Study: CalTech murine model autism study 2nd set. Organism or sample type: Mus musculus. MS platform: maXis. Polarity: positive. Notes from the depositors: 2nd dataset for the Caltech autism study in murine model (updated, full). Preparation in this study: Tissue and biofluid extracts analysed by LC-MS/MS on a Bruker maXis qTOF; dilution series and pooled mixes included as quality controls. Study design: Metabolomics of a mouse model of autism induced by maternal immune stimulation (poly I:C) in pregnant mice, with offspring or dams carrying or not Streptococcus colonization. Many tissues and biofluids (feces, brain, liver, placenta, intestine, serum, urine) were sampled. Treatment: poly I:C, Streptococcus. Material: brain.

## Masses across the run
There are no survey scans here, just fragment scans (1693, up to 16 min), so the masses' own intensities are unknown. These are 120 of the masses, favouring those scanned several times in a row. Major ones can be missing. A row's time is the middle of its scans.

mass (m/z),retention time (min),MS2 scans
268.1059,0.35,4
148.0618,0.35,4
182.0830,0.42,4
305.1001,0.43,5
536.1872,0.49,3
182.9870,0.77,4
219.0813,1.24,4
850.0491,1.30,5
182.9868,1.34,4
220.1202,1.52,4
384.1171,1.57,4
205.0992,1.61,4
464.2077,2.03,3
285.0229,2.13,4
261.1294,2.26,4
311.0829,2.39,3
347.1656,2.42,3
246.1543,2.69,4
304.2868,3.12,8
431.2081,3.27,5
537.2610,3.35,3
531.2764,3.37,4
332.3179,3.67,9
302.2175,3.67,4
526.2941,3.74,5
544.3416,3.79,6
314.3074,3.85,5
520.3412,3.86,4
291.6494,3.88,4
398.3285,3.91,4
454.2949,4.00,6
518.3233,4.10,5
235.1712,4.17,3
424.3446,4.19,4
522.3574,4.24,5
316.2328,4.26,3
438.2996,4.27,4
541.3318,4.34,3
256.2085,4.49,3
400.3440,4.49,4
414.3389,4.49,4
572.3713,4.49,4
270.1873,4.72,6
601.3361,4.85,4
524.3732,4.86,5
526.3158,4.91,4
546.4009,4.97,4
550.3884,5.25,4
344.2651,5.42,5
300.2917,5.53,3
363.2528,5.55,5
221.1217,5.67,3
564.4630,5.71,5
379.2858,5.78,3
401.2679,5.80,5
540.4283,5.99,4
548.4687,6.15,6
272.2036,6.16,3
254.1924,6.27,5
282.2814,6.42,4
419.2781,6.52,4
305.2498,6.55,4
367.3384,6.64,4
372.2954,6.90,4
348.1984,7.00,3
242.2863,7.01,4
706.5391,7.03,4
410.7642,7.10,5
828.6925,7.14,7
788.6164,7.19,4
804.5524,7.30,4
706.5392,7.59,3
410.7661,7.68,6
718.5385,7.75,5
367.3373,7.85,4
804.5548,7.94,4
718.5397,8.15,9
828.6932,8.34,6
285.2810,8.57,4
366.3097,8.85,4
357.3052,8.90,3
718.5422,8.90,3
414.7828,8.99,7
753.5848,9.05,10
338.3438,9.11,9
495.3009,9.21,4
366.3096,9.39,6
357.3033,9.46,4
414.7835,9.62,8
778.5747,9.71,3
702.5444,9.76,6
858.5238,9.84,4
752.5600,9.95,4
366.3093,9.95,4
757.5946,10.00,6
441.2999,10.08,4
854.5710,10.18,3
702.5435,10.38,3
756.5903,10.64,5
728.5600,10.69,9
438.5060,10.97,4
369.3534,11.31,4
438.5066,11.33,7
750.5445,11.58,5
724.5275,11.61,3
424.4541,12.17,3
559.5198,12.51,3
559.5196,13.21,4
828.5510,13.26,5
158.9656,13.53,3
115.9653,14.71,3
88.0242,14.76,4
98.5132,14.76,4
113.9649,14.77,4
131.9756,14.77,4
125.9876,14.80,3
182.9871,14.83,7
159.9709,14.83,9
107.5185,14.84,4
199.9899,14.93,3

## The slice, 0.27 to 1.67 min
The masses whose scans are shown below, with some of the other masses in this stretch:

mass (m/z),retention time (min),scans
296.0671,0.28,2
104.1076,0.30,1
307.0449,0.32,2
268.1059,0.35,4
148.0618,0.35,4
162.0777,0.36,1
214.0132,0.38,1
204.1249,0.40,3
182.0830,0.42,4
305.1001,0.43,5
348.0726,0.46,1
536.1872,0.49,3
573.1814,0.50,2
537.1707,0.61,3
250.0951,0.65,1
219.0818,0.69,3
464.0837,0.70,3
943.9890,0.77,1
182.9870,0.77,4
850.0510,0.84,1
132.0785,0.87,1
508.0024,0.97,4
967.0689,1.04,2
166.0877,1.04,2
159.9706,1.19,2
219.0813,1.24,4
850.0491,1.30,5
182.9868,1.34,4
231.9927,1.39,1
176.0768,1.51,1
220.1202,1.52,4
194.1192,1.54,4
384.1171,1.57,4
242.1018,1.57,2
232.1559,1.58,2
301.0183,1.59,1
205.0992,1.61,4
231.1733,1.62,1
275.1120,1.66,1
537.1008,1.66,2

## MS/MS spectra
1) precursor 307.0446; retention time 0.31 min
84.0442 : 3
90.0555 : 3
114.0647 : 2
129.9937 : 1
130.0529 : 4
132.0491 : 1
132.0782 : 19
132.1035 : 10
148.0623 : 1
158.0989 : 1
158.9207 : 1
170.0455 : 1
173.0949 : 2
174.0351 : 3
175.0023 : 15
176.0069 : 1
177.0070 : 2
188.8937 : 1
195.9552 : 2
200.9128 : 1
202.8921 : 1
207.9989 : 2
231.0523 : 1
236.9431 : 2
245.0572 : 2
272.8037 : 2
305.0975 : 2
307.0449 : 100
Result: Losses from the precursor: C5H8O4 to 175.0023. Low-mass fragments fit 90.0555 C3H8NO2+.

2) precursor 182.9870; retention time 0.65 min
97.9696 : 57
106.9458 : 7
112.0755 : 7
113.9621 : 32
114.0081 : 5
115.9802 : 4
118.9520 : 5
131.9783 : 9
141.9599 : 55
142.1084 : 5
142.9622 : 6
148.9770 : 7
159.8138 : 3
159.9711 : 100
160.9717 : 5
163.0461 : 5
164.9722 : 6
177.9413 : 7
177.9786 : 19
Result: Reads as inorganic or metal-containing ion. Estimated probability 0.80.

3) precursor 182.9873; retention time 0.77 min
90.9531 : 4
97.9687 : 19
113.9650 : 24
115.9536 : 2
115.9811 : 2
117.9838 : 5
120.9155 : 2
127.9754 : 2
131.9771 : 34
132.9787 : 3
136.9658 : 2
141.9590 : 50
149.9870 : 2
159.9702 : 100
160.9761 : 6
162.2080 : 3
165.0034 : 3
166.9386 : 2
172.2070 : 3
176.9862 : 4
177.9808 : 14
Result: Reads as inorganic or metal-containing ion. Estimated probability 0.80.

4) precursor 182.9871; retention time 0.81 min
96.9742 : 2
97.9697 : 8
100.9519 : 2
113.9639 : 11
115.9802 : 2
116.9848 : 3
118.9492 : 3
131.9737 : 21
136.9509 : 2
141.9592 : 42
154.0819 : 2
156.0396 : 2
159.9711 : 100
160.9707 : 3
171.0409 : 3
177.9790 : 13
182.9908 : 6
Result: Reads as inorganic or metal-containing ion. Estimated probability 0.80.

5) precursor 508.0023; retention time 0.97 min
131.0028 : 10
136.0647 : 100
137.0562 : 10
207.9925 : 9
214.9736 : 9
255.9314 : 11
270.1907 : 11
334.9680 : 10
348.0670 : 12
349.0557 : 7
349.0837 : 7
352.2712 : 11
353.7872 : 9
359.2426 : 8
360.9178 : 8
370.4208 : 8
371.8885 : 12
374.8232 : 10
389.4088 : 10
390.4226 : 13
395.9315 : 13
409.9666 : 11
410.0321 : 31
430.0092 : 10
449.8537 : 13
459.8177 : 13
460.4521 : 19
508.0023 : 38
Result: Tentative composition C10H17N5O13P3+. Estimated probability 0.66.
Peaks:
  m/z 508.0023 precursor
  m/z 410.0321 C10H14N5O9P2+
  m/z 137.0562 C3H9N2O4+

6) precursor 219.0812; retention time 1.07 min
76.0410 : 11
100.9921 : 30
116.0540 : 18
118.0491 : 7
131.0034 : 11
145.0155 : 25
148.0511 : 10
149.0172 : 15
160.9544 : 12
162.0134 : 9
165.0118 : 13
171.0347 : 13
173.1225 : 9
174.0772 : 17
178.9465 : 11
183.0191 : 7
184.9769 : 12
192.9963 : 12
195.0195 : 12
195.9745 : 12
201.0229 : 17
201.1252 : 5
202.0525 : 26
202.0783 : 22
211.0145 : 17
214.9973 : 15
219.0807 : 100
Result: The ion is C8H15N2O3S+. A better scan would help confirm this.

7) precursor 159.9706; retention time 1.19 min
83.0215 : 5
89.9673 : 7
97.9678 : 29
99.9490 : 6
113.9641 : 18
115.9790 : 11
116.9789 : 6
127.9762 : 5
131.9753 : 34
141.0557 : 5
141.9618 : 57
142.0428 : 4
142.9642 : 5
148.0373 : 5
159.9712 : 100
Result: Reads as inorganic or metal-containing ion. Estimated probability 0.80.

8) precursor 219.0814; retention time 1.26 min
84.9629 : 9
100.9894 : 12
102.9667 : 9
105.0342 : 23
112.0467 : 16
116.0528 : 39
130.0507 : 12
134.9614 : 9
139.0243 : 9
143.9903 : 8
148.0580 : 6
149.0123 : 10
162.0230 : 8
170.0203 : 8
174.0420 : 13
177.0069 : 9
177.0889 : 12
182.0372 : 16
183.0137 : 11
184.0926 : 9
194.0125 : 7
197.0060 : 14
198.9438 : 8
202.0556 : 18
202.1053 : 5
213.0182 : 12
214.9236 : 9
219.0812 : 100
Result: Tentative composition C8H15N2O3S+. A better scan would help confirm this.

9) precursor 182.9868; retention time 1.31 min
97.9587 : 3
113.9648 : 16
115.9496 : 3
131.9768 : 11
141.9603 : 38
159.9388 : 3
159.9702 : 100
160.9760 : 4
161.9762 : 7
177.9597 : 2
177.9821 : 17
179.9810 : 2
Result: Reads as inorganic or metal-containing ion. Estimated probability 0.80.

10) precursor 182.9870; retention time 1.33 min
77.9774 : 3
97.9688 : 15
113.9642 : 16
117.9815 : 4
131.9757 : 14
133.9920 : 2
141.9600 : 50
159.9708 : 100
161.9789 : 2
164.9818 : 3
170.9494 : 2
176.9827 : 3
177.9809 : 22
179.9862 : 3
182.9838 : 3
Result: Reads as inorganic or metal-containing ion. Estimated probability 0.80.

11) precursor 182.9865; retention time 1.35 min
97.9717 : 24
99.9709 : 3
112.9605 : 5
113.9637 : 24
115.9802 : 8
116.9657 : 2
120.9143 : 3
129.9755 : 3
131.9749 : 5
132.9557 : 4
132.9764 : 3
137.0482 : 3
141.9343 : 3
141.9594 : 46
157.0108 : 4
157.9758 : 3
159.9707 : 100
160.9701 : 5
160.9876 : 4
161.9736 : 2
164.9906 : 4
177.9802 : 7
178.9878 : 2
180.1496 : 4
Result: Reads as inorganic or metal-containing ion. Estimated probability 0.80.

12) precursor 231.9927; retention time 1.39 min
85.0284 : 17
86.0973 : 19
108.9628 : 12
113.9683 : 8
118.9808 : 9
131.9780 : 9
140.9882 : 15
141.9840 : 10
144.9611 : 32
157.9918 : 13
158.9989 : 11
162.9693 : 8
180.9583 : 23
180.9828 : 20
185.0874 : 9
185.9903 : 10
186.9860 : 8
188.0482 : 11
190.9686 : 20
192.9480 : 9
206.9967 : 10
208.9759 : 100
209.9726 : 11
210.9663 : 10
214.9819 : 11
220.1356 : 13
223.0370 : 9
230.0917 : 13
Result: Losses from the precursor: C2H2O3 to 157.9918.

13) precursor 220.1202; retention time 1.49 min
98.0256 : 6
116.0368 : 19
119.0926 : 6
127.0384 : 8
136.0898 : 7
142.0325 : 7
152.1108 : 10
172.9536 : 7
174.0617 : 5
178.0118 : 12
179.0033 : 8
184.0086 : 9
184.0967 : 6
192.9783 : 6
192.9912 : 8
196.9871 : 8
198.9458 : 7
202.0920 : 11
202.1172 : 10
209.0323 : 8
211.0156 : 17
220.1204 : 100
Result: The ion is C9H18NO5+. A better scan would help confirm this.

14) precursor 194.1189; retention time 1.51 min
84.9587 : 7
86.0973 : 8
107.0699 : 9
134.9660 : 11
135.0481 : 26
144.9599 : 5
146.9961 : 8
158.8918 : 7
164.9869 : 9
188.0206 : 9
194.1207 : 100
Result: The ion is C11H16NO2+. A better scan would help confirm this.

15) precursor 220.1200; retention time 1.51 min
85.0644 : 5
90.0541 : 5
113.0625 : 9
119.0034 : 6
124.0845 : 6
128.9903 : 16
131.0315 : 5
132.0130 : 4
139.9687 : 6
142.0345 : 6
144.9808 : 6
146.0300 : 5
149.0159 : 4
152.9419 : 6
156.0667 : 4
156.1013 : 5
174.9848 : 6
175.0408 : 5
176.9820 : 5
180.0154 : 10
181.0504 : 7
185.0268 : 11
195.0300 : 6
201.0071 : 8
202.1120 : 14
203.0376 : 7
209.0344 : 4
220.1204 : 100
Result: Tentative composition C9H18NO5+. A better scan would help confirm this.

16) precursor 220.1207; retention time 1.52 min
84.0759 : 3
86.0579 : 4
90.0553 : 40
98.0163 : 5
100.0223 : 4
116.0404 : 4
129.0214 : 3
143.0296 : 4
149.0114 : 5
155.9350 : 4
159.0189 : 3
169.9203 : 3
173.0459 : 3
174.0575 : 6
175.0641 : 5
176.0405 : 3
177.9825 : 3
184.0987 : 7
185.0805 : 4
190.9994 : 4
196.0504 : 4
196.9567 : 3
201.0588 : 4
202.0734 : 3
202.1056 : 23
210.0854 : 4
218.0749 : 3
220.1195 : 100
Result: Tentative composition C9H18NO5+. Estimated probability 0.84.
Peaks:
  m/z 220.1195 precursor
  m/z 185.0805 C9H13O4+
  m/z 184.0987 C9H14NO3+
  m/z 90.0553 C3H8NO2+
Ranked candidates for C9H17NO5 [M+H]+:
  pantothenic acid, CC(C)(CO)C(O)C(=O)NCCC(=O)O (0.36)
  something else (0.64)

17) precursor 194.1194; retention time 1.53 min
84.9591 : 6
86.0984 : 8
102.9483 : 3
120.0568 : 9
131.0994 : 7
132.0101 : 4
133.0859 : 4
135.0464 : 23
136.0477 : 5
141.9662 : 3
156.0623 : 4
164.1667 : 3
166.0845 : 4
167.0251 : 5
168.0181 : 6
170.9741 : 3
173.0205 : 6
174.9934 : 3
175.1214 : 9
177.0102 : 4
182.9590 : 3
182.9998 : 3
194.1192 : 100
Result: Tentative composition C11H16NO2+. A better scan would help confirm this.

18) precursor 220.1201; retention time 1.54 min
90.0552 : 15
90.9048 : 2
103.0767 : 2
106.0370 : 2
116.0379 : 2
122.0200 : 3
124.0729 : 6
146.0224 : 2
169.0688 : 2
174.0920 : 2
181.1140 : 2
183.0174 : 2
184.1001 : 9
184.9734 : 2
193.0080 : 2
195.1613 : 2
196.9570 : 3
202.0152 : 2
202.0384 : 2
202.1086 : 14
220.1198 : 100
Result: Likely pantothenic acid, CC(C)(CO)C(O)C(=O)NCCC(=O)O (C9H17NO5, [M+H]+). Estimated probability 0.87. Class: Organooxygen compounds. A better scan would help confirm this.
Peaks:
  m/z 220.1198 precursor
  m/z 202.1086 C9H16NO4+
  m/z 184.1001 C9H14NO3+
  m/z 103.0767 C5H11O2+
  m/z 90.0552 C3H8NO2+
Ranked candidates for C9H17NO5 [M+H]+:
  pantothenic acid, CC(C)(CO)C(O)C(=O)NCCC(=O)O (0.87)
  something else (0.13)

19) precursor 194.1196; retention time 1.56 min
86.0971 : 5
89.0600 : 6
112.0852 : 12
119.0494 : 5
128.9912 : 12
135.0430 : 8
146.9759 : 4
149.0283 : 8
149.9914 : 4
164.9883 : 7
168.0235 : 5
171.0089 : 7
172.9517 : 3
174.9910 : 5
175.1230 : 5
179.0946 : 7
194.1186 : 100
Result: Tentative composition C11H16NO2+. A better scan would help confirm this.

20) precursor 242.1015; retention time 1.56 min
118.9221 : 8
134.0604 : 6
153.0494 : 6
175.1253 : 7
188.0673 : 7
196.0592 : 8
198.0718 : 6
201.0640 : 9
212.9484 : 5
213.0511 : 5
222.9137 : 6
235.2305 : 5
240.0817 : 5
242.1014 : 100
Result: Comes out with scan 18, and together they fit one molecule, C9H17NO5, as [M+H]+ there and [M+Na]+ here. So this ion is probably C9H17NNaO5+.

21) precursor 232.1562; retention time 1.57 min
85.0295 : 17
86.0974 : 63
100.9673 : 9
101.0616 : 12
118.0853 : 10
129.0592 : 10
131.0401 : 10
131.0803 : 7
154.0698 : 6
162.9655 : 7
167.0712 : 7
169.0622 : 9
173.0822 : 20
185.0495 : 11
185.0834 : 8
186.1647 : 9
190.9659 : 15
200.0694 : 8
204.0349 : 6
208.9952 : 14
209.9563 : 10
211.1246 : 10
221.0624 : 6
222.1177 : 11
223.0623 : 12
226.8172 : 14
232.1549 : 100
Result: The ion is C11H22NO4+. A better scan would help confirm this.

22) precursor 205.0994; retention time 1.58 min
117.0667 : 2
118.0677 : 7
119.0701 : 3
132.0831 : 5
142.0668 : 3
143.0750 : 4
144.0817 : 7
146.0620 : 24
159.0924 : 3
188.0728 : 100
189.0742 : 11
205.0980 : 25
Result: Likely Tryptophan, NC(Cc1c[nH]c2ccccc12)C(=O)O (C11H12N2O2, [M+H]+). Estimated probability 0.83. Class: Indoles and derivatives.
Peaks:
  m/z 205.0980 precursor
  m/z 188.0728 C11H10NO2+
  m/z 146.0620 C9H8NO+
  m/z 144.0817 C10H10N+
  m/z 132.0831 C9H10N+
  m/z 118.0677 C8H8N+
Ranked candidates for C11H12N2O2 [M+H]+:
  Tryptophan, NC(Cc1c[nH]c2ccccc12)C(=O)O (0.83)
  something else (0.17)

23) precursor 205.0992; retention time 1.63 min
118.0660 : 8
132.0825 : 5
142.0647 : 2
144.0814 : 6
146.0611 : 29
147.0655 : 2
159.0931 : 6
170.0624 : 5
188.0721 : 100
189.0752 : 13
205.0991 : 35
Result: Likely Tryptophan, NC(Cc1c[nH]c2ccccc12)C(=O)O (C11H12N2O2, [M+H]+). Estimated probability 0.84. Class: Indoles and derivatives.
Peaks:
  m/z 205.0991 precursor
  m/z 188.0721 C11H10NO2+
  m/z 170.0624 C11H8NO+
  m/z 159.0931 C10H11N2+ tryptophan immonium
  m/z 146.0611 C9H8NO+
  m/z 144.0814 C10H10N+
  m/z 132.0825 C9H10N+
  m/z 118.0660 C8H8N+
Ranked candidates for C11H12N2O2 [M+H]+:
  Tryptophan, NC(Cc1c[nH]c2ccccc12)C(=O)O (0.84)
  something else (0.16)

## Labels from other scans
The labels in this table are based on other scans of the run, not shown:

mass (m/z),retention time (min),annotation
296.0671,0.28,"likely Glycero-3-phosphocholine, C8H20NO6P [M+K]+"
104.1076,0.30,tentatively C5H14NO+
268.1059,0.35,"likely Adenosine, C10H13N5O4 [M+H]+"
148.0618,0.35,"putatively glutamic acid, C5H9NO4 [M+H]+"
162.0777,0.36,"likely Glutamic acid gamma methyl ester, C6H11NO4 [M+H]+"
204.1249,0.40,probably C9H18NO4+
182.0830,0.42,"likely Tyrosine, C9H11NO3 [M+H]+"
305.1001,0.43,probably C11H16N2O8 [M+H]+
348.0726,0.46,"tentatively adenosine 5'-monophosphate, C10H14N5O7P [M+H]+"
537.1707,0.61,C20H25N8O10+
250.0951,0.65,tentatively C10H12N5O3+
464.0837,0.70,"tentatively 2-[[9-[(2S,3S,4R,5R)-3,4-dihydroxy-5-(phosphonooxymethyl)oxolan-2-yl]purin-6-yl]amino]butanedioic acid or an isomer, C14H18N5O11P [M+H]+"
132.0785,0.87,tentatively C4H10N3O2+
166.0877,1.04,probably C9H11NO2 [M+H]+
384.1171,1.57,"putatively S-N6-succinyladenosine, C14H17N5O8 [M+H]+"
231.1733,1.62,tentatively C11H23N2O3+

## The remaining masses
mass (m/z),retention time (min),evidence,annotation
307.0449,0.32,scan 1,unknown
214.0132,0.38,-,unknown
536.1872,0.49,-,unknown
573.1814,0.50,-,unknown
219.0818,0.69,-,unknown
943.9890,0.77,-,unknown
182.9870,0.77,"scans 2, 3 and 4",probably an inorganic or metal-containing ion
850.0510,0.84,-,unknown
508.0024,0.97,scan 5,tentatively C10H17N5O13P3+
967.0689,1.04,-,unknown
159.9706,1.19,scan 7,probably an inorganic or metal-containing ion
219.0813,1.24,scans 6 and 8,probably C8H15N2O3S+
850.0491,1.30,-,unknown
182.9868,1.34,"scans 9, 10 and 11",probably an inorganic or metal-containing ion
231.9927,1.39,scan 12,unknown
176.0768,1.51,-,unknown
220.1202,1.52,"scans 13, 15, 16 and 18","likely pantothenic acid, C9H17NO5 [M+H]+"
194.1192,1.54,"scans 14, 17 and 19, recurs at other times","probably C11H16NO2+ (perhaps background, or a peak's tail)"
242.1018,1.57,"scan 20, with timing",probably [M+Na]+ of the molecule that gives 220.1202 (likely pantothenic acid)
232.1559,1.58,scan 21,probably C11H22NO4+
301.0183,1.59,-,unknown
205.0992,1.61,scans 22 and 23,"likely Tryptophan, C11H12N2O2 [M+H]+"
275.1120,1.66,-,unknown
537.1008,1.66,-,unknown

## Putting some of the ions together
- At 1.52 min, 2 masses probably come from one molecule, likely pantothenic acid (C9H17NO5): 220.1202 [M+H]+ and 242.1018 [M+Na]+.